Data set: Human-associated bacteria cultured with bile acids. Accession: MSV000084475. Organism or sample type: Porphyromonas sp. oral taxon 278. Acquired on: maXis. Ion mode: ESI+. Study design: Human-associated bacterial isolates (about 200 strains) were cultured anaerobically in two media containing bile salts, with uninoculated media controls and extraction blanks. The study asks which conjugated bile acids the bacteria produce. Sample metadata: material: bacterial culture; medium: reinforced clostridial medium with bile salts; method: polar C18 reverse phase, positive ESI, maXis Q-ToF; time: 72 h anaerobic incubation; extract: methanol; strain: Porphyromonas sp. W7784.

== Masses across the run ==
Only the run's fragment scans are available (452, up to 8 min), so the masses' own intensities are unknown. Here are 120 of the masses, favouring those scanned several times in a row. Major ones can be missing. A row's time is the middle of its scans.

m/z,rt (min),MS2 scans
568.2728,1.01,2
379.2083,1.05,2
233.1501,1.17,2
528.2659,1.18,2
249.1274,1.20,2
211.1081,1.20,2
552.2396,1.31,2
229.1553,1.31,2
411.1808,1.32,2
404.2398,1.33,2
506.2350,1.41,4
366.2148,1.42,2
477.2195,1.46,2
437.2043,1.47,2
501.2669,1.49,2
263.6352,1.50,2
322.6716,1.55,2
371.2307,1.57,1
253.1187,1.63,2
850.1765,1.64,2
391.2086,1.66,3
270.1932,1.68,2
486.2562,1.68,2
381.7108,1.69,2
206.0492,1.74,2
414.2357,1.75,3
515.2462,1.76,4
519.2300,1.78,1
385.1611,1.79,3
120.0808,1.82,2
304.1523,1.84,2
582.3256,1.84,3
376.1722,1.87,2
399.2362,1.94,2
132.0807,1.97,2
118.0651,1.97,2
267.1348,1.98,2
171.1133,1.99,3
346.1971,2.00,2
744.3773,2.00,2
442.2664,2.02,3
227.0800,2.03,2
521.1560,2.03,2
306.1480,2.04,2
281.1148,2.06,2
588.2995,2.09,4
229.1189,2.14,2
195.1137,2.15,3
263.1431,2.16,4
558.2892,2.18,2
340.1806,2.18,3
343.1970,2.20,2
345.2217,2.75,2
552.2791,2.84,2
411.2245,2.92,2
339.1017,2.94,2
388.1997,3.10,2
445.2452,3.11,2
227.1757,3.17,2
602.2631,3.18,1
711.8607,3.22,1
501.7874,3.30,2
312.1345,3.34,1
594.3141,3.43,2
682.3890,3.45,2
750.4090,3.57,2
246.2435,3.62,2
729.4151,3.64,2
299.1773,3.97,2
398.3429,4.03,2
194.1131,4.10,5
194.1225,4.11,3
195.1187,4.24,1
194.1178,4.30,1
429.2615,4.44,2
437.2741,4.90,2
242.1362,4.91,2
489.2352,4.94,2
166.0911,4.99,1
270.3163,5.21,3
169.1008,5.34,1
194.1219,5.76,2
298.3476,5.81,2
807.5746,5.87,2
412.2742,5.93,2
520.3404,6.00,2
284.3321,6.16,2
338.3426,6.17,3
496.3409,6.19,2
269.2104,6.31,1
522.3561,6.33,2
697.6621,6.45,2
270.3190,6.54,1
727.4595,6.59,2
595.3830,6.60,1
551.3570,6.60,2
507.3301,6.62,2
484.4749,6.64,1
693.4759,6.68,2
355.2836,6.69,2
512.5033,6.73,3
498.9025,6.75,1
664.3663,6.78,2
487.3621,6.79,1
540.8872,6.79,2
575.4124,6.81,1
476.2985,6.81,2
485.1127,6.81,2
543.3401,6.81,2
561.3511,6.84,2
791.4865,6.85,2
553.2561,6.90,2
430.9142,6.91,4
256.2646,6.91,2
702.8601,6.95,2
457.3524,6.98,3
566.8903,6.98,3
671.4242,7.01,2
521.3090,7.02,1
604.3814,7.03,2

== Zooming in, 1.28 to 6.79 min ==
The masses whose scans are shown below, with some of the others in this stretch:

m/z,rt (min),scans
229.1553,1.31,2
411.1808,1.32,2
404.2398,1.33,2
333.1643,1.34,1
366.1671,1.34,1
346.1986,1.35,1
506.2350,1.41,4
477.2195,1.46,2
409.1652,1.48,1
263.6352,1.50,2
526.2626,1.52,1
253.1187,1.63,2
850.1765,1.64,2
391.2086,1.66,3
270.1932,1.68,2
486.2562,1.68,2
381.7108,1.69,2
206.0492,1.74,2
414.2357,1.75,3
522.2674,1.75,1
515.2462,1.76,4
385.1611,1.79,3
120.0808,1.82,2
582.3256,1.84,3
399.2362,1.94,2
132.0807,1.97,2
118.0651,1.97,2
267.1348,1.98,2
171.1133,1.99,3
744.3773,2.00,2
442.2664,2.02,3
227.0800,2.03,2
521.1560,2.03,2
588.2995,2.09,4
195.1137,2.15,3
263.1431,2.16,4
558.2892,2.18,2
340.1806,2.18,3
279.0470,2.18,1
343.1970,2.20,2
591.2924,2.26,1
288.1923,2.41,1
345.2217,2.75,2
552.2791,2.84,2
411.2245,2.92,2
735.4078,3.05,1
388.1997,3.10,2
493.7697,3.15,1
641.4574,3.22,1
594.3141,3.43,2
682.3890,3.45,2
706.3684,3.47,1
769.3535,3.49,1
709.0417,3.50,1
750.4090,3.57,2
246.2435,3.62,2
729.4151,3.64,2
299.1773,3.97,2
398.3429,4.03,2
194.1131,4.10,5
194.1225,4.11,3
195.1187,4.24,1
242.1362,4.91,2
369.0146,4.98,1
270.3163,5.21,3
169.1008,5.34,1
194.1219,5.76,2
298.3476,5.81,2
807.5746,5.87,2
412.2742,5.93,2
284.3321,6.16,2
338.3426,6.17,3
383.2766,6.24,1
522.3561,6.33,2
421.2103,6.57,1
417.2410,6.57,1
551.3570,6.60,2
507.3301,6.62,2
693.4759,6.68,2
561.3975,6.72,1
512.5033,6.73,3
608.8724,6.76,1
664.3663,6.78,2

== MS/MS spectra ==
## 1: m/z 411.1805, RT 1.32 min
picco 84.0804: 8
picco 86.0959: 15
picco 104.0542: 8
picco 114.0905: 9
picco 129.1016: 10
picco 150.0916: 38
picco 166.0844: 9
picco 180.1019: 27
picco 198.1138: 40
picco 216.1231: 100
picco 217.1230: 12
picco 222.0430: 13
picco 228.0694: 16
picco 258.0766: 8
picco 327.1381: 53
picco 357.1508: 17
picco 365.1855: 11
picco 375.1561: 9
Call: Likely formula C16H30N2O8S ([M+H]+, ion C16H31N2O8S+). A better scan would help confirm this. Confidence 0.77.
Ranked candidates for C16H30N2O8S [M+H]+: CSCCC(NC(=O)C(NCC(=O)C(O)C(O)C(O)CO)C(C)C)C(=O)O (in silico) (0.07) | CSCCC(NC(=O)C(NCC1(O)OCC(O)C(O)C1O)C(C)C)C(=O)O (in silico) (0.03) | none of these (0.90)
Peak formulas, by exact mass: m/z 327.1381 C15H23N2O4S+ | m/z 222.0430 C7H12NO5S+ | m/z 217.1230 C14H17O2+ | m/z 216.1231 C10H18NO4+ | m/z 180.1019 C10H14NO2+ | m/z 150.0916 C9H12NO+ | m/z 129.1016 C6H13N2O+ | m/z 114.0905 C6H12NO+ | m/z 86.0959 C5H12N+ | m/z 84.0804 C5H10N+

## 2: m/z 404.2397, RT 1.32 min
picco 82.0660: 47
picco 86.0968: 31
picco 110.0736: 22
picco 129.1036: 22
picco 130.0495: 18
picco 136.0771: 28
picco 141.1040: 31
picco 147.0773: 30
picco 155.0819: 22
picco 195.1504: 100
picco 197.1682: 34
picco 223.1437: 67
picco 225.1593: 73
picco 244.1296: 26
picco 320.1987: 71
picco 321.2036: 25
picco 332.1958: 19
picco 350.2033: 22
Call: Likely formula C18H33N3O7 ([M+H]+, ion C18H34N3O7+). Confidence 0.81. Class: Carboxylic acids and derivatives. A better scan would help confirm this.
Peak formulas, by exact mass: m/z 332.1958 C18H26N3O3+ | m/z 320.1987 C17H26N3O3+ | m/z 244.1296 C10H18N3O4+ | m/z 225.1593 C12H21N2O2+ | m/z 223.1437 C12H19N2O2+ | m/z 155.0819 C7H11N2O2+ | m/z 147.0773 C5H11N2O3+ | m/z 130.0495 C5H8NO3+ | m/z 86.0968 C5H12N+ | m/z 82.0660 C5H8N+

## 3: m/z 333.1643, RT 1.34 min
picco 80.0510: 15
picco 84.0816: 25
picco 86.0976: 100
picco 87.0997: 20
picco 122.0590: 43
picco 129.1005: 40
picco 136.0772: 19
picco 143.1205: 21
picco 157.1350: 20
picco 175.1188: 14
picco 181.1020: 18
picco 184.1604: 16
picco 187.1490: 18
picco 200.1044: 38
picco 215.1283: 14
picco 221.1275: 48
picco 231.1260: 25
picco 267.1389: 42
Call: By mass alone: 84.0816 C5H10N+. Commonly read as 84.0816 (lysine or pipecolate immonium), though other structures fit.

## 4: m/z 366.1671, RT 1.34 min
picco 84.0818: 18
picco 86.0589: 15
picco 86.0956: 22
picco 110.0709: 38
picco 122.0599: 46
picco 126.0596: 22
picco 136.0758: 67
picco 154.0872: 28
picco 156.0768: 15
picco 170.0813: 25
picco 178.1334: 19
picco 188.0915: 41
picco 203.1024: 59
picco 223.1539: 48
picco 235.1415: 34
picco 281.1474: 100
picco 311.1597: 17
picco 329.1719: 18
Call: Ion formula probably C17H24N3O6+. Confidence 0.59.
Peak formulas, by exact mass: m/z 311.1597 C15H23N2O5+ loss of C2HNO | m/z 203.1024 C8H15N2O4+ | m/z 188.0915 C8H14NO4+ | m/z 178.1334 C10H16N3+ | m/z 170.0813 C8H12NO3+ | m/z 156.0768 C6H10N3O2+ | m/z 154.0872 C8H12NO2+ | m/z 136.0758 C8H10NO+ | m/z 122.0599 C7H8NO+ | m/z 110.0709 C5H8N3+ | m/z 86.0956 C5H12N+ | m/z 84.0818 C5H10N+

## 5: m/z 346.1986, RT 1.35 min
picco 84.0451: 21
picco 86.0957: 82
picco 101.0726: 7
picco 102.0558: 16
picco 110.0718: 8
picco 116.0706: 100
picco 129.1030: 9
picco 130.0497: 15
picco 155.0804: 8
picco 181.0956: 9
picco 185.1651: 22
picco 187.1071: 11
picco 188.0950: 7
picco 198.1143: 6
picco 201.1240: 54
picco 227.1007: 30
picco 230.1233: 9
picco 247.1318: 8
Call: Likely formula C15H27N3O6 ([M+H]+, ion C15H28N3O6+). Confidence 0.88.
Peak formulas, by exact mass: m/z 201.1240 C9H17N2O3+ | m/z 187.1071 C8H15N2O3+ | m/z 185.1651 C10H21N2O+ | m/z 130.0497 C5H8NO3+ | m/z 129.1030 C6H13N2O+ | m/z 116.0706 C5H10NO2+ | m/z 110.0718 C5H8N3+ | m/z 102.0558 C4H8NO2+ | m/z 86.0957 C5H12N+ | m/z 84.0451 C4H6NO+

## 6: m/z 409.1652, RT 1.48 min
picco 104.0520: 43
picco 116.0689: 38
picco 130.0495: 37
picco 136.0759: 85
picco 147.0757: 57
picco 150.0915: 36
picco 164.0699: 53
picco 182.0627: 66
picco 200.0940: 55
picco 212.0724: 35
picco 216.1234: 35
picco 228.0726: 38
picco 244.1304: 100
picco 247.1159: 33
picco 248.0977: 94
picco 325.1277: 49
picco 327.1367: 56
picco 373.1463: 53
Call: By mass alone: 150.0915 C9H12NO+, 147.0757 C5H11N2O3+, 136.0759 C8H10NO+, 130.0495 C5H8NO3+. Commonly read as 136.0759 (tyrosine immonium), though other structures fit. Candidate ion formulas, none certain: C17H25N6O4S+, score 0.13.

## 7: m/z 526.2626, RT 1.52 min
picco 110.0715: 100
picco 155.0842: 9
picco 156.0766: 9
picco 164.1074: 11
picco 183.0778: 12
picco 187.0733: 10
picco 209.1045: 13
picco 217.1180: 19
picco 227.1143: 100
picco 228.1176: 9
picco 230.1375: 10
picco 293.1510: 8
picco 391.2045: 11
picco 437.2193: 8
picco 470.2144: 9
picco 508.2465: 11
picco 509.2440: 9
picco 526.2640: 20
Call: [M+H]+ of C22H35N7O8; a weak lead is CC(C)CC(NC(=O)CNC(=O)C(N)CCC(=O)O)C(=O)NC(Cc1cnc[nH]1)C(=O)NC(C)C(=O)O or something close to it. Confidence 0.50. Class: Polypeptides.
Ranked candidates for C22H35N7O8 [M+H]+: CC(C)CC(NC(=O)CNC(=O)C(N)CCC(=O)O)C(=O)NC(Cc1cnc[nH]1)C(=O)NC(C)C(=O)O (0.12) | none of these (0.88)
Peak formulas, by exact mass: m/z 526.2640 C22H36N7O8+ (precursor) | m/z 391.2045 C15H29N5O7+• | m/z 293.1510 C15H21N2O4+ | m/z 227.1143 C9H15N4O3+ | m/z 217.1180 C9H17N2O4+ | m/z 187.0733 C8H7N6+ | m/z 164.1074 C10H14NO+ | m/z 156.0766 C6H10N3O2+ | m/z 110.0715 C5H8N3+

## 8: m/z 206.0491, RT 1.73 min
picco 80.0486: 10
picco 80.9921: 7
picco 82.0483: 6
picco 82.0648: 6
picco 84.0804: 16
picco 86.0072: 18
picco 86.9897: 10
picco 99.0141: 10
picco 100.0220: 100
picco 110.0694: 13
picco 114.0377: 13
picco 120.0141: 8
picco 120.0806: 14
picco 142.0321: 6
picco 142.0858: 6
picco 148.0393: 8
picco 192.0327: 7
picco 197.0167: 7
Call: Likely formula C7H11NO4S ([M+H]+, ion C7H12NO4S+). Confidence 0.82. Class: Carboxylic acids and derivatives. A better scan would help confirm this.
Peak formulas, by exact mass: m/z 192.0327 C6H10NO4S+ loss of CH2 | m/z 142.0858 C7H12NO2+ loss of O2S | m/z 142.0321 C6H8NOS+ loss of CH2O2 + H2O | m/z 114.0377 C5H8NS+ loss of C2H4O4 | m/z 100.0220 C4H6NS+ | m/z 86.9897 C3H3OS+ | m/z 84.0804 C5H10N+ | m/z 82.0648 C5H8N+ | m/z 80.0486 C5H6N+

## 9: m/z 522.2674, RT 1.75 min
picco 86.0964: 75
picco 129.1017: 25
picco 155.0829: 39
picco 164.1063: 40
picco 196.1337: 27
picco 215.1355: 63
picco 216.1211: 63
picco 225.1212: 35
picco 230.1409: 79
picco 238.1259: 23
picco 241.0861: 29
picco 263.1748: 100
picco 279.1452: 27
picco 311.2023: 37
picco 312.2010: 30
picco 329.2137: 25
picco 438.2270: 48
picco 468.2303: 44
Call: By mass alone: 86.0964 C5H12N+. Commonly read as 86.0964 (leucine or isoleucine immonium), though other structures fit.

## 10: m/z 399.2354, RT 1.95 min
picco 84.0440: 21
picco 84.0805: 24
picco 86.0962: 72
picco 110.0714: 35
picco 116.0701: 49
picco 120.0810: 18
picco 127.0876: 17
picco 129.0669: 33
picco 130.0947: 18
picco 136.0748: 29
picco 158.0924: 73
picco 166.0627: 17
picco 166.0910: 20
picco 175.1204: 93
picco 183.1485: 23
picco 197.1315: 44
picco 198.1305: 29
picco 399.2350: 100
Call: [M+H]+ of C17H30N6O5; a weak lead is Pyroglutamylisoleucylarginine, CCC(C)C(NC(=O)C1CCC(=O)N1)C(=O)NC(CCCN=C(N)N)C(=O)O or something close to it. Confidence 0.58.
Peak formulas, by exact mass: m/z 399.2350 C17H31N6O5+ (precursor) | m/z 183.1485 C10H19N2O+ | m/z 166.0627 C9H10O3+• | m/z 158.0924 C6H12N3O2+ | m/z 136.0748 C8H10NO+ | m/z 120.0810 C8H10N+ | m/z 116.0701 C5H10NO2+ | m/z 110.0714 C5H8N3+ | m/z 86.0962 C5H12N+ | m/z 84.0805 C5H10N+ | m/z 84.0440 C4H6NO+

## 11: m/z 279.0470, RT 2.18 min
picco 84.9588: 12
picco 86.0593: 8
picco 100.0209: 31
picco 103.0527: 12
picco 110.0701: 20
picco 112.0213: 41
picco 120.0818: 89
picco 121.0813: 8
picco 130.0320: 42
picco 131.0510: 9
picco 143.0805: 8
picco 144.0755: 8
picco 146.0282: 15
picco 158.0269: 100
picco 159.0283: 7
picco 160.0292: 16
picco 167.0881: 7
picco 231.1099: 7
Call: By mass alone: 86.0593 C4H8NO+.

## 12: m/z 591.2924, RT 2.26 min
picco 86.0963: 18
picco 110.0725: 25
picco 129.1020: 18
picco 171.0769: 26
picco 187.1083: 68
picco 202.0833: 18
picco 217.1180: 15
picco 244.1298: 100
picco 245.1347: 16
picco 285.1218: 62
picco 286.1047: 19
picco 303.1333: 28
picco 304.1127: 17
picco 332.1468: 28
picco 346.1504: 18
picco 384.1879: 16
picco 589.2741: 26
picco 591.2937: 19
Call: By mass alone: 86.0963 C5H12N+. Commonly read as 86.0963 (leucine or isoleucine immonium), though other structures fit.

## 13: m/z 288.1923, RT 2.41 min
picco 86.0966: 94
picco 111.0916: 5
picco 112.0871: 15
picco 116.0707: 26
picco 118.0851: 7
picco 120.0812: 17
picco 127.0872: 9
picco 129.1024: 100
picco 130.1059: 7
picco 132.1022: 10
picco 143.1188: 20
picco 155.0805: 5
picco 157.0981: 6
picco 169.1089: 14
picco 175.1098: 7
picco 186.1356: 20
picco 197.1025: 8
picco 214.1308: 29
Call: Likely formula C13H25N3O4 ([M+H]+, ion C13H26N3O4+). Confidence 0.88.
Ranked candidates for C13H25N3O4 [M+H]+: Ile-Gly-Val, CCC(C)C(N)C(=O)NCC(=O)NC(C(=O)O)C(C)C (0.12) | Leu-Gly-Val, CC(C)CC(N)C(=O)NCC(=O)NC(C(=O)O)C(C)C (0.11) | none of these (0.77)
Peak formulas, by exact mass: m/z 157.0981 C7H13N2O2+ | m/z 155.0805 C7H11N2O2+ | m/z 143.1188 C7H15N2O+ | m/z 132.1022 C6H14NO2+ | m/z 129.1024 C6H13N2O+ | m/z 127.0872 C6H11N2O+ | m/z 120.0812 C8H10N+ | m/z 116.0707 C5H10NO2+ | m/z 112.0871 C5H10N3+ | m/z 111.0916 C6H11N2+ | m/z 86.0966 C5H12N+

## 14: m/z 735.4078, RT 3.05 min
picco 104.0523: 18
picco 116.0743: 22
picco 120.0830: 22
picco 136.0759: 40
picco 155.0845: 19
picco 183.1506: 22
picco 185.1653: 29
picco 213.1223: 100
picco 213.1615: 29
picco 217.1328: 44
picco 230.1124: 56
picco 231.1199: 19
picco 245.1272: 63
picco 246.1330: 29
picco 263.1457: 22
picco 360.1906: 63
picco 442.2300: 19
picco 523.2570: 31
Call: Ion formula probably C39H55N6O8+. Confidence 0.59.
Ranked candidates for C39H54N6O8 [M+H]+: CC(C)CC(N)C(=O)NC(C(=O)NC(Cc1ccc(O)cc1)C(=O)N1CCCC1C(=O)NC(Cc1ccccc1)C(=O)N1CCCC1C(=O)O)C(C)C (0.31) | none of these (0.69)
Peak formulas, by exact mass: m/z 523.2570 C28H35N4O6+ | m/z 442.2300 C19H32N5O7+ | m/z 360.1906 C19H26N3O4+ | m/z 263.1457 C8H19N6O4+ | m/z 231.1199 C7H15N6O3+ | m/z 217.1328 C13H17N2O+ | m/z 185.1653 C10H21N2O+ | m/z 136.0759 C8H10NO+

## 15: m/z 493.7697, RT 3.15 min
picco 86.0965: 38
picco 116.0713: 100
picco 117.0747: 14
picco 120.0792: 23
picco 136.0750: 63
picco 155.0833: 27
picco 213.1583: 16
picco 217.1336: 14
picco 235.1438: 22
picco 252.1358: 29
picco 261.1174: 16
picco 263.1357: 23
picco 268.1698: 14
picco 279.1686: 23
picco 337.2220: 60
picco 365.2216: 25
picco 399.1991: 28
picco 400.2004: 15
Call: By mass alone: 116.0713 C5H10NO2+, 86.0965 C5H12N+. Commonly read as 86.0965 (leucine or isoleucine immonium), though other structures fit.

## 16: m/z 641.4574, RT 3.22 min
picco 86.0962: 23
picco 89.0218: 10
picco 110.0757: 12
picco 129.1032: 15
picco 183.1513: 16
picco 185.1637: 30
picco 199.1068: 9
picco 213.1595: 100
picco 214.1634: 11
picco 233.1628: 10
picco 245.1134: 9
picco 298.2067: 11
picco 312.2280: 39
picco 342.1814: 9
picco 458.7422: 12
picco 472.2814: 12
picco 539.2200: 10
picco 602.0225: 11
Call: By mass alone: 129.1032 C6H13N2O+, 86.0962 C5H12N+. Commonly read as 86.0962 (leucine or isoleucine immonium), though other structures fit.

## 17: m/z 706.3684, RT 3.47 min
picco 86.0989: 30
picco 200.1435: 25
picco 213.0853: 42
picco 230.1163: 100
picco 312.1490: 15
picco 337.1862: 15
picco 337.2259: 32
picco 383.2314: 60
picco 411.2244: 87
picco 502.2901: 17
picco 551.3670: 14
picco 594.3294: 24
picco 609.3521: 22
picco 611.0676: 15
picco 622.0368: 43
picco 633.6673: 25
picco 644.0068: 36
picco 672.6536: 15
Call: Candidate ion formulas, none certain: C33H56NO15+, score 0.26.

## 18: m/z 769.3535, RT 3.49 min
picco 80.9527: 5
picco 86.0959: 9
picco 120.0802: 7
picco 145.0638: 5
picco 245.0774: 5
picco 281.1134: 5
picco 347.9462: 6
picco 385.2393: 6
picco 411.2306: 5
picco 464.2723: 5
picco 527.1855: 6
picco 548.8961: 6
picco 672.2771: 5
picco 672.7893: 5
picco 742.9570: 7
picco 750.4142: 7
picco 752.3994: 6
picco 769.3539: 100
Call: Likely formula C39H50N6O9 ([M+Na]+, ion C39H50N6NaO9+). Another ion of the same compound would help confirm this. Confidence 0.80.
Peak formulas, by exact mass: m/z 769.3539 C39H50N6NaO9+ (precursor) | m/z 120.0802 C8H10N+ | m/z 86.0959 C5H12N+

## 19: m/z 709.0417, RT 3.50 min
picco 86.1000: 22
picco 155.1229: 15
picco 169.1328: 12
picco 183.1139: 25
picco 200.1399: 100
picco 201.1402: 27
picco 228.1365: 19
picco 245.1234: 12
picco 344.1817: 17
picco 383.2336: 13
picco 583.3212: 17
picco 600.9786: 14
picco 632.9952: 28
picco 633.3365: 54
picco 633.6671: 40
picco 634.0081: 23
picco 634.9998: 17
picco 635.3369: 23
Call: Losses from the precursor: C2H5NO2 to 634.0081.

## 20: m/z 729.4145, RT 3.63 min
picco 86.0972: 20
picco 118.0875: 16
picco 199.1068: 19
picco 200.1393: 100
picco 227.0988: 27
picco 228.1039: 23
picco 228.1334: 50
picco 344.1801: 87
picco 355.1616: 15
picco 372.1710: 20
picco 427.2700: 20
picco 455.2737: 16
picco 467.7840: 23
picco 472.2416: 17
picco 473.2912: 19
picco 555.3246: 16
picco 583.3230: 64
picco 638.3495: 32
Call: Losses from the precursor: C3H9NO2 to 638.3495. By mass alone: 86.0972 C5H12N+. Commonly read as 86.0972 (leucine or isoleucine immonium), though other structures fit.

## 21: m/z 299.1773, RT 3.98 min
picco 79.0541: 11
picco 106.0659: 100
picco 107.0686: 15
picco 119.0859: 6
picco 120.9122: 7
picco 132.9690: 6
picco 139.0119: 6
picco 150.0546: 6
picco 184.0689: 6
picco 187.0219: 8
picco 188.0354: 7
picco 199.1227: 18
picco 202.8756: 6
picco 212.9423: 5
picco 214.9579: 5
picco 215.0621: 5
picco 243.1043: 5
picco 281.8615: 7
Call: Ion formula probably C18H23N2O2+. A better scan would help confirm this. Confidence 0.75.
Peak formulas, by exact mass: m/z 199.1227 C13H15N2+ | m/z 150.0546 C8H8NO2+ | m/z 119.0859 C9H11+ | m/z 106.0659 C7H8N+ | m/z 79.0541 C6H7+

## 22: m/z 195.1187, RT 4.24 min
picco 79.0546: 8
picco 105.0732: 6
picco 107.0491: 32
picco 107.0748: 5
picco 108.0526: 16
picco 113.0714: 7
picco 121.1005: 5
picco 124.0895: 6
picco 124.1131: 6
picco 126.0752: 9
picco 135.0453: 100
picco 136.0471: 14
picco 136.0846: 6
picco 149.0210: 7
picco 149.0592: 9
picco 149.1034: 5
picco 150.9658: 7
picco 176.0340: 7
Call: By mass alone: 121.1005 C9H13+, 79.0546 C6H7+.

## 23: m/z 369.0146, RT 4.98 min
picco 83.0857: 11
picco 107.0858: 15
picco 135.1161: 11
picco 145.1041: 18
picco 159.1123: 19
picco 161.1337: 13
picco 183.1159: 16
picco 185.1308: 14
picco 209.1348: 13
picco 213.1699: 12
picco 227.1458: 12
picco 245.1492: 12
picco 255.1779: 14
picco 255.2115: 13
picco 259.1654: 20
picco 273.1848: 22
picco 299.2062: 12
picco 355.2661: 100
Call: By mass alone: 135.1161 C10H15+, 107.0858 C8H11+, 83.0857 C6H11+.

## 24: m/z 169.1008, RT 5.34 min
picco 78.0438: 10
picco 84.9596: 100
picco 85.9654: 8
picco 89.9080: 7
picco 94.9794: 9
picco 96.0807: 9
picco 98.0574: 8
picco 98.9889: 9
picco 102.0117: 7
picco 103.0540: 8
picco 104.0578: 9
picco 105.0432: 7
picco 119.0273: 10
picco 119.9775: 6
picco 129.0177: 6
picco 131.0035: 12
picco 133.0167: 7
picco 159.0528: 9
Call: Ion formula probably C13H13+. May be an in-source fragment. Some main peaks are unassigned, so the spectrum may be mixed.

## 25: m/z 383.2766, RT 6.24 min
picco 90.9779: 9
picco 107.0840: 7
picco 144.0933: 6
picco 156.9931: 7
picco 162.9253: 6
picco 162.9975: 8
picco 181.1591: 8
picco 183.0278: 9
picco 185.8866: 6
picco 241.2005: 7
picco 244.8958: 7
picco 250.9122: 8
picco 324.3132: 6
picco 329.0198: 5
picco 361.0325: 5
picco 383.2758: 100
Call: Ion formula probably C20H40NaO5+. Another ion of the same compound would help confirm this.

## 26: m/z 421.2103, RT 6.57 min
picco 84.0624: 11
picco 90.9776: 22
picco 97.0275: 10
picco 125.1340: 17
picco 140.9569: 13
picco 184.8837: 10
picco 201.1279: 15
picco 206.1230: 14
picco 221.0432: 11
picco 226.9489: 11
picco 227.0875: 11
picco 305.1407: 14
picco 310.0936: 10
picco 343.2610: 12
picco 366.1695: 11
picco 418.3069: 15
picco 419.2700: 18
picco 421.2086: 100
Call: Ion formula probably C23H30N2NaO4+. A better scan would help confirm this.

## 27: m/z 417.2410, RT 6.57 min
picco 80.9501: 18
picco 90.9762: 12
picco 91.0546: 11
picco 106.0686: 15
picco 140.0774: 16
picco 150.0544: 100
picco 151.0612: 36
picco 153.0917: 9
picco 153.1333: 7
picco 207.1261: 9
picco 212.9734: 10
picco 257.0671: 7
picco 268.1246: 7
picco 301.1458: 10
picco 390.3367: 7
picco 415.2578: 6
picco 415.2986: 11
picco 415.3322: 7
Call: Ion formula probably C23H33N2O5+. A better scan would help confirm this.

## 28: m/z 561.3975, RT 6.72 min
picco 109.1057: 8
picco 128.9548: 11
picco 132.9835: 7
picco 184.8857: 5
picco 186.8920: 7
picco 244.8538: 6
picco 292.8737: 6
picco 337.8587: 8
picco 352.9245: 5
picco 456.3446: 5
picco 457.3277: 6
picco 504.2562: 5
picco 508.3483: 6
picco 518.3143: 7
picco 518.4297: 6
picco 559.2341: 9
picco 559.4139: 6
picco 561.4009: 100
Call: Ion formula probably C28H58NaO9+. A better scan would help confirm this.

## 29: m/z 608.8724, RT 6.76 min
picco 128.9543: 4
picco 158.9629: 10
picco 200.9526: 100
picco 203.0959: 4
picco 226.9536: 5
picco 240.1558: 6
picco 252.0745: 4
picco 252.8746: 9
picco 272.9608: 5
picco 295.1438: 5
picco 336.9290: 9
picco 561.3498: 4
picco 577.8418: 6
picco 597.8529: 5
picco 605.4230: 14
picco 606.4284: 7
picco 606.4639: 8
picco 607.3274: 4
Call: Reads as inorganic or metal-containing ion. A better scan would help confirm this. Confidence 0.59.

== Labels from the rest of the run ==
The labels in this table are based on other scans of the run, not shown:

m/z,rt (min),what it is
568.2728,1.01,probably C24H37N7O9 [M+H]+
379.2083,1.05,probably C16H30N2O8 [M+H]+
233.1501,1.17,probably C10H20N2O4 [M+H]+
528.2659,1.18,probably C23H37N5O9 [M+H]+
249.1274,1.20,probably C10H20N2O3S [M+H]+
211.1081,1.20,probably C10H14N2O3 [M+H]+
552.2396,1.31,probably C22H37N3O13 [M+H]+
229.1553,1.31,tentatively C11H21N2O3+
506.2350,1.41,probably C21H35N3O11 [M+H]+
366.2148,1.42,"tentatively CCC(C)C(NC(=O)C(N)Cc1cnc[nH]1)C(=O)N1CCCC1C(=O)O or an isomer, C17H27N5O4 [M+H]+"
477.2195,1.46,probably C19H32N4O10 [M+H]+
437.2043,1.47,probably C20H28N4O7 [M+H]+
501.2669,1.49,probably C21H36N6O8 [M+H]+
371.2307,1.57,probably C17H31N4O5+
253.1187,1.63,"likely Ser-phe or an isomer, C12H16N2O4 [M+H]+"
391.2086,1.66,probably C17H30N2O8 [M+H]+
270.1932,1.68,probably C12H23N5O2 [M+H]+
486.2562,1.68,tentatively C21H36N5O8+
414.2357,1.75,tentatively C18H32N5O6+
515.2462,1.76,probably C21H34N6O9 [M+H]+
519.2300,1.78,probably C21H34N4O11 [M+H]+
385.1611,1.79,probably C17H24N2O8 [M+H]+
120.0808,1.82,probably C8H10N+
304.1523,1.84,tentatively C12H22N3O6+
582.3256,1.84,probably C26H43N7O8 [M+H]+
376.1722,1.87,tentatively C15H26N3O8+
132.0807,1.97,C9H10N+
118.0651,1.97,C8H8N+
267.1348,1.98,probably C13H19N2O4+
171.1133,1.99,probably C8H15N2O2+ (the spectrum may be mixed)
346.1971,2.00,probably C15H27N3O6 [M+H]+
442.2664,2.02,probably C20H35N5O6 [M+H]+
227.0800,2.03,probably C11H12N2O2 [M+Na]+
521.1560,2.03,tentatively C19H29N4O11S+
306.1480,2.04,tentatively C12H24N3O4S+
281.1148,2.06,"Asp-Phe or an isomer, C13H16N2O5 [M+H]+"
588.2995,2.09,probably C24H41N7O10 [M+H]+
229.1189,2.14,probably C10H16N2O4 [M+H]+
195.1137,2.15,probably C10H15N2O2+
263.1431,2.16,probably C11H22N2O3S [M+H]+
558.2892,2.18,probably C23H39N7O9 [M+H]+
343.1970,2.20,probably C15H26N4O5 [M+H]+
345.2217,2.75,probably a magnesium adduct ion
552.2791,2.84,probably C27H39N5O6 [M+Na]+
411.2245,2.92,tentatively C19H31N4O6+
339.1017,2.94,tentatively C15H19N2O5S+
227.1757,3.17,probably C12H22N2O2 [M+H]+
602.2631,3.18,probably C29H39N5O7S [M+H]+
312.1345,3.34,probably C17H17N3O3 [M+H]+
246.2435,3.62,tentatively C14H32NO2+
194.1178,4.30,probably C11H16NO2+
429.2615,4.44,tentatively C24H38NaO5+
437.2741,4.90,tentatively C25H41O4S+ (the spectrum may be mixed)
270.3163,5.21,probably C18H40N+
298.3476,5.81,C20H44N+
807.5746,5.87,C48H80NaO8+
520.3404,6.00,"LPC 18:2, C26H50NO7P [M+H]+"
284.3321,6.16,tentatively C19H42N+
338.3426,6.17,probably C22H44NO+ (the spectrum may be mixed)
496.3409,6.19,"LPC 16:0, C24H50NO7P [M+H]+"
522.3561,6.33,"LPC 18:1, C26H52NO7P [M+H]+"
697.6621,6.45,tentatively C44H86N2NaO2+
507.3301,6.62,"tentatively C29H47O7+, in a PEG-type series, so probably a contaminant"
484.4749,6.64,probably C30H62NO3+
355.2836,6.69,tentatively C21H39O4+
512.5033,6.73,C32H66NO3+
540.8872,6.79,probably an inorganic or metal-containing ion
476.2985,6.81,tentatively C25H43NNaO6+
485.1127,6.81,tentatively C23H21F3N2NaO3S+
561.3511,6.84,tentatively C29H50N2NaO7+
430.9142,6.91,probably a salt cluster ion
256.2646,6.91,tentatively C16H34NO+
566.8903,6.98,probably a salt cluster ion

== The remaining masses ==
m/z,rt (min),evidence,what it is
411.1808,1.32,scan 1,probably C16H30N2O8S [M+H]+
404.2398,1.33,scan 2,probably C18H33N3O7 [M+H]+
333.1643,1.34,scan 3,unlabelled
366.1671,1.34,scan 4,tentatively C17H24N3O6+
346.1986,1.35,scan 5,probably C15H27N3O6 [M+H]+
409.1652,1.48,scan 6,unlabelled
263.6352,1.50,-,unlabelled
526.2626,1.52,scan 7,"tentatively CC(C)CC(NC(=O)CNC(=O)C(N)CCC(=O)O)C(=O)NC(Cc1cnc[nH]1)C(=O)NC(C)C(=O)O or an isomer, C22H35N7O8 [M+H]+"
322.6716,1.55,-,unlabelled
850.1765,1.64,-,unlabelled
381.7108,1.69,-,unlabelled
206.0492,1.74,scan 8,probably C7H11NO4S [M+H]+
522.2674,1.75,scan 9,unlabelled
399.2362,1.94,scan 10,"tentatively Pyroglutamylisoleucylarginine or an isomer, C17H30N6O5 [M+H]+"
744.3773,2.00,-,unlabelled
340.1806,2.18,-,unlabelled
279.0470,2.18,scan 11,unlabelled
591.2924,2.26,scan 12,unlabelled
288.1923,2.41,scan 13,probably C13H25N3O4 [M+H]+
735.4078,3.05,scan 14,tentatively C39H55N6O8+
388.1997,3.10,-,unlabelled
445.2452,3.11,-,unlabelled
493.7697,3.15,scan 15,unlabelled
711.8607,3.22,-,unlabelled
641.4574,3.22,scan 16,unlabelled
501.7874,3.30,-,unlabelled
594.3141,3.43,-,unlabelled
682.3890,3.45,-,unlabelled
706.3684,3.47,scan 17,unlabelled
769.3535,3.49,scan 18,probably C39H50N6O9 [M+Na]+
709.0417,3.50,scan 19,unlabelled
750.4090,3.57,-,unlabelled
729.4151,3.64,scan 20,unlabelled
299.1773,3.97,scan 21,tentatively C18H23N2O2+
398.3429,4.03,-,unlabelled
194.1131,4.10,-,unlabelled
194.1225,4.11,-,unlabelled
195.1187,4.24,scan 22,unlabelled
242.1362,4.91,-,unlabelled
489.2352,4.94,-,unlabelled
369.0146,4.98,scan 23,unlabelled
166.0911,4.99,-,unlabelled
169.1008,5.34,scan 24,tentatively C13H13+ (the spectrum may be mixed)
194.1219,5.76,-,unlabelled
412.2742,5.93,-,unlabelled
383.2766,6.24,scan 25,tentatively C20H40NaO5+
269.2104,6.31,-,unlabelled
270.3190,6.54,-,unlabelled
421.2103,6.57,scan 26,tentatively C23H30N2NaO4+
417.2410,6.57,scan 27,tentatively C23H33N2O5+
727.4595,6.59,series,"likely an ethoxylated polymer, one of a series with steps of C2H4O"
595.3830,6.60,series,"likely an ethoxylated polymer, one of a series with steps of C2H4O"
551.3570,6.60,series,"likely an ethoxylated polymer, one of a series with steps of C2H4O"
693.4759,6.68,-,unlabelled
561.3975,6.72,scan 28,tentatively C28H58NaO9+
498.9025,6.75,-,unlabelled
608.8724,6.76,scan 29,probably an inorganic or metal-containing ion
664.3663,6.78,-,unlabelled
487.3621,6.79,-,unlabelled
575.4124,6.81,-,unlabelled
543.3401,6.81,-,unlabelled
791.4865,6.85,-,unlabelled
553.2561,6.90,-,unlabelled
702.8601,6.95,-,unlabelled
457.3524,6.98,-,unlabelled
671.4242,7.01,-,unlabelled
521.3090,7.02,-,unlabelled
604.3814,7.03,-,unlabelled